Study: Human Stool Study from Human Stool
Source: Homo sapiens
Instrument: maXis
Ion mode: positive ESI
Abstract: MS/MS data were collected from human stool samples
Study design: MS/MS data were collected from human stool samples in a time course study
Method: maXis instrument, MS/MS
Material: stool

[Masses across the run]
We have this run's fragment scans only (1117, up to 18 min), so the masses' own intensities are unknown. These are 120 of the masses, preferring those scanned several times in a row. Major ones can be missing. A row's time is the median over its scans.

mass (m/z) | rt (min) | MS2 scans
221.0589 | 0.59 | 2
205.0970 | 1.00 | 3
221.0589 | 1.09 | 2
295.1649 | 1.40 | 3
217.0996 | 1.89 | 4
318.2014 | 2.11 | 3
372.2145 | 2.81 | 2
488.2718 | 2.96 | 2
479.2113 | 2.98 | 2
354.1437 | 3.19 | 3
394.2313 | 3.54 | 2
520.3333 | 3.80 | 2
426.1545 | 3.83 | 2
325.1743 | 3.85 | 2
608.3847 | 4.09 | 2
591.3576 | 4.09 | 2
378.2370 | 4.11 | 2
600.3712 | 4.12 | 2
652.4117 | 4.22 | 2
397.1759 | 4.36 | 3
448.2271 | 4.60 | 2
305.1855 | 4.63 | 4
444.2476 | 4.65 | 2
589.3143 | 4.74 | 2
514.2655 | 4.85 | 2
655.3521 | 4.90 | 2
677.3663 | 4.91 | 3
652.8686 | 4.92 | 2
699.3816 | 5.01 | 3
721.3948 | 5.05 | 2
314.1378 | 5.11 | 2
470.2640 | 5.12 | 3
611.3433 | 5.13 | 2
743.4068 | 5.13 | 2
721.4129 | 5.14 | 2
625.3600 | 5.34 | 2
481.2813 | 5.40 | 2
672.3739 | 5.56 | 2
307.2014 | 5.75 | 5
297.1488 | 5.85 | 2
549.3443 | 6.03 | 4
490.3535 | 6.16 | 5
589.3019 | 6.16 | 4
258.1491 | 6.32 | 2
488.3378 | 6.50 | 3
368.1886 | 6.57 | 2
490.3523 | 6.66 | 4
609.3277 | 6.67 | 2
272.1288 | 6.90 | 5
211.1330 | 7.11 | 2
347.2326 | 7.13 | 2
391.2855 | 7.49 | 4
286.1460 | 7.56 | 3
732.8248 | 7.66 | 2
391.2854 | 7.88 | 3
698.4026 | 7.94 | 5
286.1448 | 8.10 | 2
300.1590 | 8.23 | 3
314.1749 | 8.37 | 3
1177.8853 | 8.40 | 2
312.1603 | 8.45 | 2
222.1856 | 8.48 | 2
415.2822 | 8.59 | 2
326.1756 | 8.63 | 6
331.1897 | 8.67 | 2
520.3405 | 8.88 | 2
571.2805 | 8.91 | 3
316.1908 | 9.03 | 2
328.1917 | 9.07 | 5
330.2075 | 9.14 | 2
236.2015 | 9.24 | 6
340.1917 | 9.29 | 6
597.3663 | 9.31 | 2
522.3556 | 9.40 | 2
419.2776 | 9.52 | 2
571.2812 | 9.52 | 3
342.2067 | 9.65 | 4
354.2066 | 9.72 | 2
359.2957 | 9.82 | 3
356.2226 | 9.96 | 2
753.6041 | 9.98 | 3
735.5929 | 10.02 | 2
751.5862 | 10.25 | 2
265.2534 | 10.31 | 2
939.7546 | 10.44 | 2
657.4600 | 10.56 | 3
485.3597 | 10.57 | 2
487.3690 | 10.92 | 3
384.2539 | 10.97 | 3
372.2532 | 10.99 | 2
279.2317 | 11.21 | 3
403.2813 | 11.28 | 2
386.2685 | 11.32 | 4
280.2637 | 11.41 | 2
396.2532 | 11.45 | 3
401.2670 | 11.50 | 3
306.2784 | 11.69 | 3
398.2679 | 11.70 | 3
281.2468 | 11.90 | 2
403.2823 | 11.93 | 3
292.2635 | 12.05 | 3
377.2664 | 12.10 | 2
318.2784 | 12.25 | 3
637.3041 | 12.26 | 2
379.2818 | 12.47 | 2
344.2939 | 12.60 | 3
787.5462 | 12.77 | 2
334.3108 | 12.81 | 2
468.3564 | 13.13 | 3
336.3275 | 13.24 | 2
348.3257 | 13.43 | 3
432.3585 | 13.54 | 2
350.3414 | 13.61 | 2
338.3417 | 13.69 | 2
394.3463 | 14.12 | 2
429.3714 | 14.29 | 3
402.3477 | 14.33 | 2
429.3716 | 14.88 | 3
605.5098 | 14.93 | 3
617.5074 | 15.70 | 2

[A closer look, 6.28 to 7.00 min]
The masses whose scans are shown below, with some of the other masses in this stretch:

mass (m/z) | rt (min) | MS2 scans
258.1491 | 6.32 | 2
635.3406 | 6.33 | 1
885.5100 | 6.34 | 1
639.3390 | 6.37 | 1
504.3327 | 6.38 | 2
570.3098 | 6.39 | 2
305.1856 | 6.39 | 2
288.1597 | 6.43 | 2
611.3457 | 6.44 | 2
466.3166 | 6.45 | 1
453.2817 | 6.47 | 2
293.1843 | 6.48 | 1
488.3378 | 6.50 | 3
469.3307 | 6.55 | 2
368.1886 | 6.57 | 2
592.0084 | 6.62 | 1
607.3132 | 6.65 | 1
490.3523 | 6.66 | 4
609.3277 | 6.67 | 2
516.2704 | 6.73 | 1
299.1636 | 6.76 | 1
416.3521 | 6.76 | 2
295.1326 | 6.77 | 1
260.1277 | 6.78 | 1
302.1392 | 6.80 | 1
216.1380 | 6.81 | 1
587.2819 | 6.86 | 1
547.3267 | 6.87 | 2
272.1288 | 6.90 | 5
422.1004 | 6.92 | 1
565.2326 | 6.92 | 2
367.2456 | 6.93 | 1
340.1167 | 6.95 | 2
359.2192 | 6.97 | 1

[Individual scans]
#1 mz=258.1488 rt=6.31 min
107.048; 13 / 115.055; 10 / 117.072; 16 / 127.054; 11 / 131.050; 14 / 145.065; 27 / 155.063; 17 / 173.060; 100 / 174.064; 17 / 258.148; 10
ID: Ion formula C16H20NO2+; adduct and structure open. This scan alone may not settle the call.
Peak formulas, by exact mass:
m/z 115.055 C9H7+
m/z 127.054 C10H7+
m/z 131.050 C9H7O+
m/z 145.065 C10H9O+
m/z 173.060 C11H9O2+ loss of C5H11N
m/z 258.148 C16H20NO2+ (precursor)

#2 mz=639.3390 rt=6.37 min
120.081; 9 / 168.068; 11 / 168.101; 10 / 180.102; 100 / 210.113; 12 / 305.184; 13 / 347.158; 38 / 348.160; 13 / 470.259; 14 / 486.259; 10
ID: C34H47N4O8+; most likely C34H46N4O8 as [M+H]+. No structure assigned. This scan alone may not settle the call.
Peak formulas, by exact mass:
m/z 120.081 C8H10N+
m/z 168.068 C11H8N2+•
m/z 180.102 C10H14NO2+
m/z 210.113 C11H16NO3+
m/z 470.259 C30H34N2O3+•
m/z 486.259 C26H36N3O6+

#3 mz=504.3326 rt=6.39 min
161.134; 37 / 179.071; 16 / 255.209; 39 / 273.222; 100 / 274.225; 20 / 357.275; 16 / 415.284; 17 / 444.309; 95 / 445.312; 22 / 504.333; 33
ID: C29H46NO6+; most likely C29H45NO6 as [M+H]+. No structure assigned.
Candidates for C29H45NO6 [M+H]+, with the chance of each:
CC(=O)OC1CC(C(=O)O)CNC12OC1CC3C4CCC5CC(O)CCC5(C)C4CCC3(C)C1C2C (in silico) (0.11)
other (0.89)
Peak formulas, by exact mass:
m/z 161.134 C12H17+
m/z 179.071 C10H11O3+
m/z 273.222 C19H29O+
m/z 415.284 C26H39O4+ loss of C3H7NO2
m/z 444.309 C27H42NO4+ loss of C2H4O2
m/z 504.333 C29H46NO6+ (precursor)

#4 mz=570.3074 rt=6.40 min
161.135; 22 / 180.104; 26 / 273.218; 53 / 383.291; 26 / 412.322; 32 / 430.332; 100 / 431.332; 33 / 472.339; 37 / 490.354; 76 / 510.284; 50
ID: C29H48NO8S+; most likely C29H47NO8S as [M+H]+. No structure assigned.
Peak formulas, by exact mass:
m/z 430.332 C27H44NO3+
m/z 490.354 C29H48NO5+ loss of SO3

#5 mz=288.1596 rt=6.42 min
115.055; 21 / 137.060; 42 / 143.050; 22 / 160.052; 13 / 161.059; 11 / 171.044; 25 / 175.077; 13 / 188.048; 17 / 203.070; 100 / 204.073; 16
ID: Ion formula C17H22NO3+; adduct and structure open. Class: Phenols.
Peak formulas, by exact mass:
m/z 115.055 C9H7+
m/z 137.060 C8H9O2+
m/z 143.050 C10H7O+
m/z 160.052 C10H8O2+•
m/z 161.059 C10H9O2+
m/z 171.044 C11H7O2+
m/z 175.077 C11H11O2+
m/z 188.048 C11H8O3+•
m/z 203.070 C12H11O3+ loss of C5H11N

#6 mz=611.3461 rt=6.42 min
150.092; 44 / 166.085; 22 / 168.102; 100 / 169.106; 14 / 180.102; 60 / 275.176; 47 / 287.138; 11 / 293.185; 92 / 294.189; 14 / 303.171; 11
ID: C33H47N4O7+; most likely C33H46N4O7 as [M+H]+. No structure assigned. Class: Tetrapyrroles and derivatives.
Peak formulas, by exact mass:
m/z 150.092 C9H12NO+
m/z 168.102 C9H14NO2+
m/z 180.102 C10H14NO2+
m/z 275.176 C16H23N2O2+
m/z 287.138 C16H19N2O3+
m/z 293.185 C16H25N2O3+
m/z 303.171 C17H23N2O3+

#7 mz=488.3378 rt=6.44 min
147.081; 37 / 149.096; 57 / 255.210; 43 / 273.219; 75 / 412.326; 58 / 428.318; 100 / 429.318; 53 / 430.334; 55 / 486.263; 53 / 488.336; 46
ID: Tentative composition C29H46NO5+.

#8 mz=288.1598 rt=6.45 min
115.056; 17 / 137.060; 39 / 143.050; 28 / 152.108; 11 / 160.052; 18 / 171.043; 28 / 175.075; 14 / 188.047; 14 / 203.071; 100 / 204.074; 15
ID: [M+H]+ of C17H21NO3; best candidate, uncertain: Feruperin, COc1cc(C=CC=CC(=O)N2CCCCC2)ccc1O. Class: Phenols.
Candidates for C17H21NO3 [M+H]+, with the chance of each:
Feruperin, COc1cc(C=CC=CC(=O)N2CCCCC2)ccc1O (0.66)
COc1ccc(C=CC=CC(=O)N2CCCCC2)cc1O (in silico) (0.03)
other (0.31)
Peak formulas, by exact mass:
m/z 137.060 C8H9O2+
m/z 143.050 C10H7O+
m/z 152.108 C9H14NO+
m/z 160.052 C10H8O2+•
m/z 171.043 C11H7O2+
m/z 175.075 C11H11O2+
m/z 188.047 C11H8O3+•
m/z 203.071 C12H11O3+ loss of C5H11N

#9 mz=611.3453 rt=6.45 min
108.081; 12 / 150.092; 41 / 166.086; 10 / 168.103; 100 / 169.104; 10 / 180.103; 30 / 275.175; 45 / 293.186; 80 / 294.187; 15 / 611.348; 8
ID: C33H47N4O7+; most likely C33H46N4O7 as [M+H]+. No structure assigned.
Peak formulas, by exact mass:
m/z 108.081 C7H10N+
m/z 150.092 C9H12NO+
m/z 166.086 C9H12NO2+
m/z 168.103 C9H14NO2+
m/z 180.103 C10H14NO2+
m/z 275.175 C16H23N2O2+
m/z 293.186 C16H25N2O3+
m/z 611.348 C33H47N4O7+ (precursor)

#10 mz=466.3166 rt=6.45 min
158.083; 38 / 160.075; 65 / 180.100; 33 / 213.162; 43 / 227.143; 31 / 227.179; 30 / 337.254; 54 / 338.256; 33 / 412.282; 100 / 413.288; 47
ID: glycocholic acid, CC(CCC(=O)NCC(=O)O)C1CCC2C3C(O)CC4CC(O)CCC4(C)C3CC(O)C12C or a close isomer (C26H43NO6, [M+H]+).
Candidates for C26H43NO6 [M+H]+, with the chance of each:
glycocholic acid, CC(CCC(=O)NCC(=O)O)C1CCC2C3C(O)CC4CC(O)CCC4(C)C3CC(O)C12C (0.48)
CC(CCC(=O)NCC(=O)O)C1CCC2C3(O)CCC4CC(O)CCC4(C)C3CC(O)C12C (0.15)
CC(CCC(=O)O)C1CCC2C3C(O)CC4CC(O)CC(C(=O)CN)C4(C)C3CC(O)C12C (0.04)
other (0.33)
Peak formulas, by exact mass:
m/z 158.083 C7H12NO3+
m/z 160.075 C10H10NO+
m/z 227.143 C16H19O+
m/z 227.179 C17H23+
m/z 337.254 C24H33O+
m/z 338.256 C16H36NO6+
m/z 412.282 C23H40O6+•
m/z 413.288 C23H41O6+ loss of C3H3N

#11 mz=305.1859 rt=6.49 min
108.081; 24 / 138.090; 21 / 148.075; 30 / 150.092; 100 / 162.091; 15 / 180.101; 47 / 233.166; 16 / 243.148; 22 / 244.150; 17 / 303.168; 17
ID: Ranked ion formulas (unconfirmed): C17H25N2O3+ 0.32. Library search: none.

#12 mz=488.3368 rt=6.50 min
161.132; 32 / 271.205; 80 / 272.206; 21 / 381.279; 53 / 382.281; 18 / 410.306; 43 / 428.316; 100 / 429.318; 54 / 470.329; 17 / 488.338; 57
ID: C29H46NO5+; most likely C29H45NO5 as [M+H]+. No structure assigned.
Peak formulas, by exact mass:
m/z 161.132 C12H17+
m/z 271.205 C19H27O+
m/z 381.279 C26H37O2+
m/z 410.306 C27H40NO2+ loss of C2H6O3
m/z 428.316 C27H42NO3+ loss of C2H4O2
m/z 470.329 C29H44NO4+ loss of H2O
m/z 488.338 C29H46NO5+ (precursor)

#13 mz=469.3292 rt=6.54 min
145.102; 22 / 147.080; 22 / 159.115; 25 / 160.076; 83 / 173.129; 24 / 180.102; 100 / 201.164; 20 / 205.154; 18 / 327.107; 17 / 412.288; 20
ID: Ion formula C30H45O4+; adduct and structure open. This scan alone may not settle the call. Much of the strong signal is not assigned to this ion.

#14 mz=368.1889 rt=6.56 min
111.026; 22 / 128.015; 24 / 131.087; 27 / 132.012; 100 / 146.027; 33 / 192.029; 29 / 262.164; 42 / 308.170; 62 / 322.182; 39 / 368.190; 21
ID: Tentative composition C19H30NO4S+.
Peak formulas, by exact mass:
m/z 111.026 C6H7S+
m/z 132.012 C4H6NO2S+
m/z 146.027 C5H8NO2S+
m/z 192.029 C9H6NO4+
m/z 262.164 C16H24NS+
m/z 308.170 C17H26NO2S+ loss of C2H4O2
m/z 368.190 C19H30NO4S+ (precursor)

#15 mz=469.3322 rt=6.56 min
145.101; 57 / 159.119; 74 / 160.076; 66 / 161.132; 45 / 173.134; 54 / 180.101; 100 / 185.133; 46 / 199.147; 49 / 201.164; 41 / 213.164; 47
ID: Ion formula C30H45O4+; adduct and structure open.

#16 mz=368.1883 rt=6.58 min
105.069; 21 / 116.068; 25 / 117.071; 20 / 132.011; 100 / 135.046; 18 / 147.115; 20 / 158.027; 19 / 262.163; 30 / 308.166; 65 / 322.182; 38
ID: Tentative composition C22H26NO4+. This scan alone may not settle the call. Much of the strong signal is not assigned to this ion.

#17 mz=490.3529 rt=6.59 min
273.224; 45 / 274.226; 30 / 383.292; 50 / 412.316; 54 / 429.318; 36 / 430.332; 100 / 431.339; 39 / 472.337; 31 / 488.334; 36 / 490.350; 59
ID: Ion formula C29H48NO5+; adduct and structure open. This scan alone may not settle the call.

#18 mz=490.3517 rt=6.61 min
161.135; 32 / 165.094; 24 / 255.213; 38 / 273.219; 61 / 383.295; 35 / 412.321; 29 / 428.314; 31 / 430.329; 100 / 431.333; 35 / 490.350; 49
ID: Tentative composition C29H48NO5+.

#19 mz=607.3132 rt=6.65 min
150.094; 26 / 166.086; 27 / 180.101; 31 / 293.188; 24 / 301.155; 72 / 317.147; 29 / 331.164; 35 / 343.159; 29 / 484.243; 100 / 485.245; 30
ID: C33H43N4O7+; most likely C33H42N4O7 as [M+H]+. No structure assigned. This scan alone may not settle the call.
Candidates for C33H42N4O7 [M+H]+, with the chance of each:
C=CC1=C(C)C(Cc2[nH]c(Cc3[nH]c(C=C4NC(=O)C(C)C4CC)c(C)c3CC(O)C(=O)O)c(CCC(=O)O)c2C)NC1=O (0.04)
C=CC1=C(C)C(Cc2[nH]c(Cc3[nH]c(C=C4NC(=O)C(C)C4CCO)c(C)c3CCC(=O)O)c(CCC(=O)O)c2C)NC1=O (0.03)
C=CC1=C(C)C(Cc2[nH]c(Cc3[nH]c(CC4NC(=O)C(C)=C4C(C)O)c(C)c3CCC(=O)O)c(CCC(=O)O)c2C)NC1=O (in silico) (0.03)
other (0.90)
Peak formulas, by exact mass:
m/z 166.086 C9H12NO2+
m/z 293.188 C16H25N2O3+
m/z 301.155 C17H21N2O3+
m/z 317.147 C12H21N4O6+
m/z 343.159 C21H19N4O+
m/z 484.243 C26H34N3O6+

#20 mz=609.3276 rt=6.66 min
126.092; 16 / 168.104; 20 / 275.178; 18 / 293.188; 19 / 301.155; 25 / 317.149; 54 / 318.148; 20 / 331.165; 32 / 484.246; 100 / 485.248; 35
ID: C33H45N4O7+; most likely C33H44N4O7 as [M+H]+. No structure assigned. Class: Tetrapyrroles and derivatives. This scan alone may not settle the call.
Candidates for C33H44N4O7 [M+H]+, with the chance of each:
CCC1=C(C)C(Cc2[nH]c(Cc3[nH]c(CC4NC(=O)C(C)=C4CCO)c(C)c3CCC(=O)O)c(CCC(=O)O)c2C)NC1=O (0.11)
other (0.89)
Peak formulas, by exact mass:
m/z 126.092 C7H12NO+
m/z 275.178 C16H23N2O2+
m/z 293.188 C16H25N2O3+
m/z 301.155 C17H21N2O3+
m/z 317.149 C17H21N2O4+
m/z 331.165 C18H23N2O4+

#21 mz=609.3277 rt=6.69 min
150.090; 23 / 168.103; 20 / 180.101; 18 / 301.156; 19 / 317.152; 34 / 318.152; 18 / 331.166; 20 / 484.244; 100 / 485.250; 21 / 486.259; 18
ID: C33H45N4O7+; most likely C33H44N4O7 as [M+H]+. No structure assigned. Class: Tetrapyrroles and derivatives. This scan alone may not settle the call.
Candidates for C33H44N4O7 [M+H]+, with the chance of each:
CCC1=C(C)C(Cc2[nH]c(Cc3[nH]c(CC4NC(=O)C(C)=C4CCO)c(C)c3CCC(=O)O)c(CCC(=O)O)c2C)NC1=O (0.11)
other (0.89)
Peak formulas, by exact mass:
m/z 150.090 C7H10N4+•
m/z 168.103 C9H14NO2+
m/z 180.101 C10H14NO2+
m/z 301.156 C17H21N2O3+
m/z 317.152 C17H21N2O4+
m/z 318.152 C21H20NO2+
m/z 331.166 C18H23N2O4+
m/z 484.244 C26H34N3O6+
m/z 486.259 C26H36N3O6+

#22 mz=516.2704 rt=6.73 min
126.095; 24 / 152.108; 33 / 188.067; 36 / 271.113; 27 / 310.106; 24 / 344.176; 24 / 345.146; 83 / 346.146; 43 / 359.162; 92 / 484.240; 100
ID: Fragments with one fitting formula: 152.108 C9H14NO+. No confident formula. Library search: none.

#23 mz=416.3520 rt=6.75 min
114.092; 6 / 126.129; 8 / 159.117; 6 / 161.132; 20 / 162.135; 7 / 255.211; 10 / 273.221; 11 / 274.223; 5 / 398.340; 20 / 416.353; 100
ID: [M+H]+ of C27H45NO2; best candidate, uncertain: Tomatidine, CC1CCC2(NC1)OC1CC3C4CCC5CC(O)CCC5(C)C4CCC3(C)C1C2C. Class: Steroids and steroid derivatives.
Candidates for C27H45NO2 [M+H]+, with the chance of each:
Tomatidine, CC1CCC2(NC1)OC1CC3C4CCC5CC(O)CCC5(C)C4CCC3(C)C1C2C (0.56)
C=C(CN)CCC1OC2CC3C4CCC5CC(O)CCC5(C)C4CCC3(C)C2C1C (0.06)
Teinemine, CC1CCC(C(C)C2C(O)CC3C4CC=C5CC(O)CCC5(C)C4CCC32C)NC1 (0.05)
other (0.33)
Peak formulas, by exact mass:
m/z 114.092 C6H12NO+
m/z 126.129 C8H16N+
m/z 159.117 C12H15+
m/z 161.132 C12H17+
m/z 255.211 C19H27+
m/z 273.221 C19H29O+
m/z 398.340 C27H44NO+ loss of H2O
m/z 416.353 C27H46NO2+ (precursor)

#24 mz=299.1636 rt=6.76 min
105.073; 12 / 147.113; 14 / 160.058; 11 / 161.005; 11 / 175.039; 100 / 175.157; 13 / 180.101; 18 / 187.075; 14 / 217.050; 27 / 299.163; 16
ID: Tentative composition C19H23O3+. Much of the strong signal is not assigned to this ion.

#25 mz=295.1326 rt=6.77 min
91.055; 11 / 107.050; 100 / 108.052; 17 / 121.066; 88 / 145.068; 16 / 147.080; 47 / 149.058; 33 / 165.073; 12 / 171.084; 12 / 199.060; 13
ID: Tentative composition C19H19O3+. This scan alone may not settle the call.
Peak formulas, by exact mass:
m/z 91.055 C7H7+
m/z 107.050 C7H7O+
m/z 121.066 C8H9O+
m/z 147.080 C10H11O+

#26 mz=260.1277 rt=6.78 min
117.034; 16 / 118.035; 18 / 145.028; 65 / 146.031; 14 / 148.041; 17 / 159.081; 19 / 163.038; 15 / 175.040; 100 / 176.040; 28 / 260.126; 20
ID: [M+H]+ of C15H17NO3; best candidate, uncertain: Ilepcimide, O=C(C=Cc1ccc2c(c1)OCO2)N1CCCCC1.
Candidates for C15H17NO3 [M+H]+, with the chance of each:
Ilepcimide, O=C(C=Cc1ccc2c(c1)OCO2)N1CCCCC1 (0.56)
4-hydroxy-3-(1-piperidinylmethyl)-1-benzopyran-2-one, O=c1oc2ccccc2c(O)c1CN1CCCCC1 (0.05)
3-(1,3-benzodioxol-5-yl)-N-cyclopentylprop-2-enamide, O=C(C=Cc1ccc2c(c1)OCO2)NC1CCCC1 (0.04)
other (0.35)
Peak formulas, by exact mass:
m/z 117.034 C8H5O+
m/z 145.028 C9H5O2+
m/z 148.041 C8H6NO2+
m/z 159.081 C11H11O+
m/z 163.038 C9H7O3+ loss of C6H11N
m/z 175.040 C10H7O3+ loss of C5H11N

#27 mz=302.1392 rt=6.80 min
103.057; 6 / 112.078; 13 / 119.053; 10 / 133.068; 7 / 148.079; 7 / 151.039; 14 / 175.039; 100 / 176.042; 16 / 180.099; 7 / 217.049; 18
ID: Ion formula C17H20NO4+; adduct and structure open.
Peak formulas, by exact mass:
m/z 151.039 C8H7O3+
m/z 175.039 C10H7O3+
m/z 217.049 C12H9O4+ loss of C5H11N

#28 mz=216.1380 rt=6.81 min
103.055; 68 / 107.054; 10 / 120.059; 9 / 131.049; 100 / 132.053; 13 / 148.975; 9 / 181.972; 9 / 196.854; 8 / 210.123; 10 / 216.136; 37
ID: Tentative composition C14H18NO+.
Peak formulas, by exact mass:
m/z 103.055 C8H7+
m/z 131.049 C9H7O+ loss of C5H11N

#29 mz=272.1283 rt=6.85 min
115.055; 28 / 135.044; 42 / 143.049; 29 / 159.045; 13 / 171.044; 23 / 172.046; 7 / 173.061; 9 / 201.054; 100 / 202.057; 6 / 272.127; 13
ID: Neutral formula C16H17NO3 ([M+H]+); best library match Piperyline, SMILES O=C(C=CC=Cc1ccc2c(c1)OCO2)N1CCCC1.
Peak formulas, by exact mass:
m/z 115.055 C9H7+
m/z 135.044 C8H7O2+
m/z 143.049 C10H7O+
m/z 159.045 C10H7O2+
m/z 171.044 C11H7O2+
m/z 173.061 C11H9O2+ loss of C5H9NO
m/z 201.054 C12H9O3+ loss of C4H9N
m/z 272.127 C16H18NO3+ (precursor)

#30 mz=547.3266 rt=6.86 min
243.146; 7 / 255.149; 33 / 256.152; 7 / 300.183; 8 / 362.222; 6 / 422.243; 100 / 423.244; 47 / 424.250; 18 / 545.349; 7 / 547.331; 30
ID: C32H43N4O4+; most likely C32H42N4O4 as [M+H]+. No structure assigned.
Peak formulas, by exact mass:
m/z 243.146 C10H19N4O3+
m/z 255.149 C16H19N2O+
m/z 362.222 C23H28N3O+
m/z 422.243 C25H32N3O3+
m/z 547.331 C32H43N4O4+ (precursor)

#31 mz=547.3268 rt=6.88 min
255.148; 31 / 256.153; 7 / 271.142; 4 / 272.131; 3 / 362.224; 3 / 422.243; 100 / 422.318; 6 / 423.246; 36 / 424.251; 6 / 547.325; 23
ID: C32H43N4O4+; most likely C32H42N4O4 as [M+H]+. No structure assigned.
Peak formulas, by exact mass:
m/z 255.148 C16H19N2O+
m/z 271.142 C11H19N4O4+
m/z 422.243 C25H32N3O3+
m/z 422.318 C27H40N3O+
m/z 547.325 C32H43N4O4+ (precursor)

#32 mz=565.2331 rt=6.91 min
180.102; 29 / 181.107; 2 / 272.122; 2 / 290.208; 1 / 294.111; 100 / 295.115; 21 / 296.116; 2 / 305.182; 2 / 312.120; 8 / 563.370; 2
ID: Elutes with scan 29, and together they fit one molecule, C16H17NO3, as [M+H]+ there and [2M+Na]+ here. The ion is then C32H34N2NaO6+.
Peak formulas, by exact mass:
m/z 180.102 C10H14NO2+
m/z 312.120 C16H19NNaO4+

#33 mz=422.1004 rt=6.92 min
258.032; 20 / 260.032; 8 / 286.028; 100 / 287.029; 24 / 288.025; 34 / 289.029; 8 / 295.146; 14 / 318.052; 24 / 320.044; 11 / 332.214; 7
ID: [M+H]+ of C20H20ClNO7, probably O-Des[2-aminoethyl]-O-carboxymethyl dehydroamlodipine, CCOC(=O)c1c(COCC(=O)O)nc(C)c(C(=O)OC)c1-c1ccccc1Cl.
Candidates for C20H20ClNO7 [M+H]+, with the chance of each:
O-Des[2-aminoethyl]-O-carboxymethyl dehydroamlodipine, CCOC(=O)c1c(COCC(=O)O)nc(C)c(C(=O)OC)c1-c1ccccc1Cl (0.90)
other (0.10)
Peak formulas, by exact mass:
m/z 258.032 C14H9ClNO2+
m/z 260.032 C10H11ClNO5+
m/z 286.028 C15H9ClNO3+
m/z 288.025 C14H8O7+•
m/z 318.052 C16H13ClNO4+
m/z 320.044 C16H13ClO5+•

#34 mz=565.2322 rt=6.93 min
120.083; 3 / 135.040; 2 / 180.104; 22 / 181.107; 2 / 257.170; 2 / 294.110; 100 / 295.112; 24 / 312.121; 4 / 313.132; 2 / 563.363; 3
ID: Comes out with scan 29, and together they fit one molecule, C16H17NO3, as [M+H]+ there and [2M+Na]+ here. That would make the ion C32H34N2NaO6+.
Peak formulas, by exact mass:
m/z 180.104 C10H14NO2+
m/z 294.110 C16H17NNaO3+
m/z 312.121 C16H19NNaO4+

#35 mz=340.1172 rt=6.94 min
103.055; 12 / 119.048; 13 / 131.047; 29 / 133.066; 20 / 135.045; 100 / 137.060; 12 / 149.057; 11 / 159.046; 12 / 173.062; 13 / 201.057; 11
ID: C19H18NO5+; most likely C19H17NO5 as [M+H]+. No structure assigned.
Peak formulas, by exact mass:
m/z 103.055 C8H7+
m/z 119.048 C8H7O+
m/z 133.066 C9H9O+
m/z 135.045 C8H7O2+
m/z 137.060 C8H9O2+

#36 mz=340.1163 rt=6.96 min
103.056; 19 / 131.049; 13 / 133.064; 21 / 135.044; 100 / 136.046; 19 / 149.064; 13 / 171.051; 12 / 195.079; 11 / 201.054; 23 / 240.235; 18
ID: Tentative composition C19H18NO5+. This scan alone may not settle the call.
Peak formulas, by exact mass:
m/z 131.049 C9H7O+
m/z 133.064 C9H9O+
m/z 135.044 C8H7O2+
m/z 201.054 C12H9O3+

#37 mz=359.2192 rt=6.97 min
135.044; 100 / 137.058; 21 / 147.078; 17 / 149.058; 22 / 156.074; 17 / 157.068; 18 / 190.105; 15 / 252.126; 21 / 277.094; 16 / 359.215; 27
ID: No confident formula. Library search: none.

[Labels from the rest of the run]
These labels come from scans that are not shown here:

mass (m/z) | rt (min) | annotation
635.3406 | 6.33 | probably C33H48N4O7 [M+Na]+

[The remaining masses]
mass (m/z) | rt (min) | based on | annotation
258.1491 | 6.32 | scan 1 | probably C16H20NO2+
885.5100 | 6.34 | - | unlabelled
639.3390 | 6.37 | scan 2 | probably C34H46N4O8 [M+H]+
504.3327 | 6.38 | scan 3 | probably C29H45NO6 [M+H]+
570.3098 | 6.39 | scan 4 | probably C29H47NO8S [M+H]+
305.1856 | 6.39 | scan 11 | unlabelled
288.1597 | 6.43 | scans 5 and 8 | tentatively Feruperin, C17H21NO3 [M+H]+
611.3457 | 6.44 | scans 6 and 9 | probably C33H46N4O7 [M+H]+
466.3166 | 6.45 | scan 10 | glycocholic acid or an isomer, C26H43NO6 [M+H]+
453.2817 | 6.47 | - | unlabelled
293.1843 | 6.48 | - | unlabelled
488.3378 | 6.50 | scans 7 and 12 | probably C29H45NO5 [M+H]+
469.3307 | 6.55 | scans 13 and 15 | probably C30H45O4+ (the spectrum may be mixed)
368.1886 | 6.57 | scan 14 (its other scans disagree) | tentatively C19H30NO4S+
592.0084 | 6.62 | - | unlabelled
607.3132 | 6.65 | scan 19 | probably C33H42N4O7 [M+H]+
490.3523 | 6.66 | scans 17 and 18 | probably C29H48NO5+
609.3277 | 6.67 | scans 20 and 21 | probably C33H44N4O7 [M+H]+
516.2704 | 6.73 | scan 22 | unlabelled
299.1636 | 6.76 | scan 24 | tentatively C19H23O3+ (the spectrum may be mixed)
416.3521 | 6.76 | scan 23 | tentatively Tomatidine, C27H45NO2 [M+H]+
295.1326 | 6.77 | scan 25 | tentatively C19H19O3+
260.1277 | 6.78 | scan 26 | tentatively Ilepcimide, C15H17NO3 [M+H]+
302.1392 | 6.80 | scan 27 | C17H20NO4+
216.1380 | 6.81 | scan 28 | tentatively C14H18NO+
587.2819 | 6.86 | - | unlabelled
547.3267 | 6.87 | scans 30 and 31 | probably C32H42N4O4 [M+H]+
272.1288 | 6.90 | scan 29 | putatively Piperyline, C16H17NO3 [M+H]+
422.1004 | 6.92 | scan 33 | likely O-Des[2-aminoethyl]-O-carboxymethyl dehydroamlodipine, C20H20ClNO7 [M+H]+
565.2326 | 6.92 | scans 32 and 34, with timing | probably [2M+Na]+ of the molecule that gives 272.1288 (putatively Piperyline)
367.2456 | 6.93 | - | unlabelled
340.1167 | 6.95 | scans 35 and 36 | probably C19H17NO5 [M+H]+
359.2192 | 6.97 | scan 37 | unlabelled

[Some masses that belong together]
- At 6.90 min, 2 masses probably come from one molecule, putatively Piperyline (C16H17NO3): 272.1288 [M+H]+ and 565.2326 [2M+Na]+.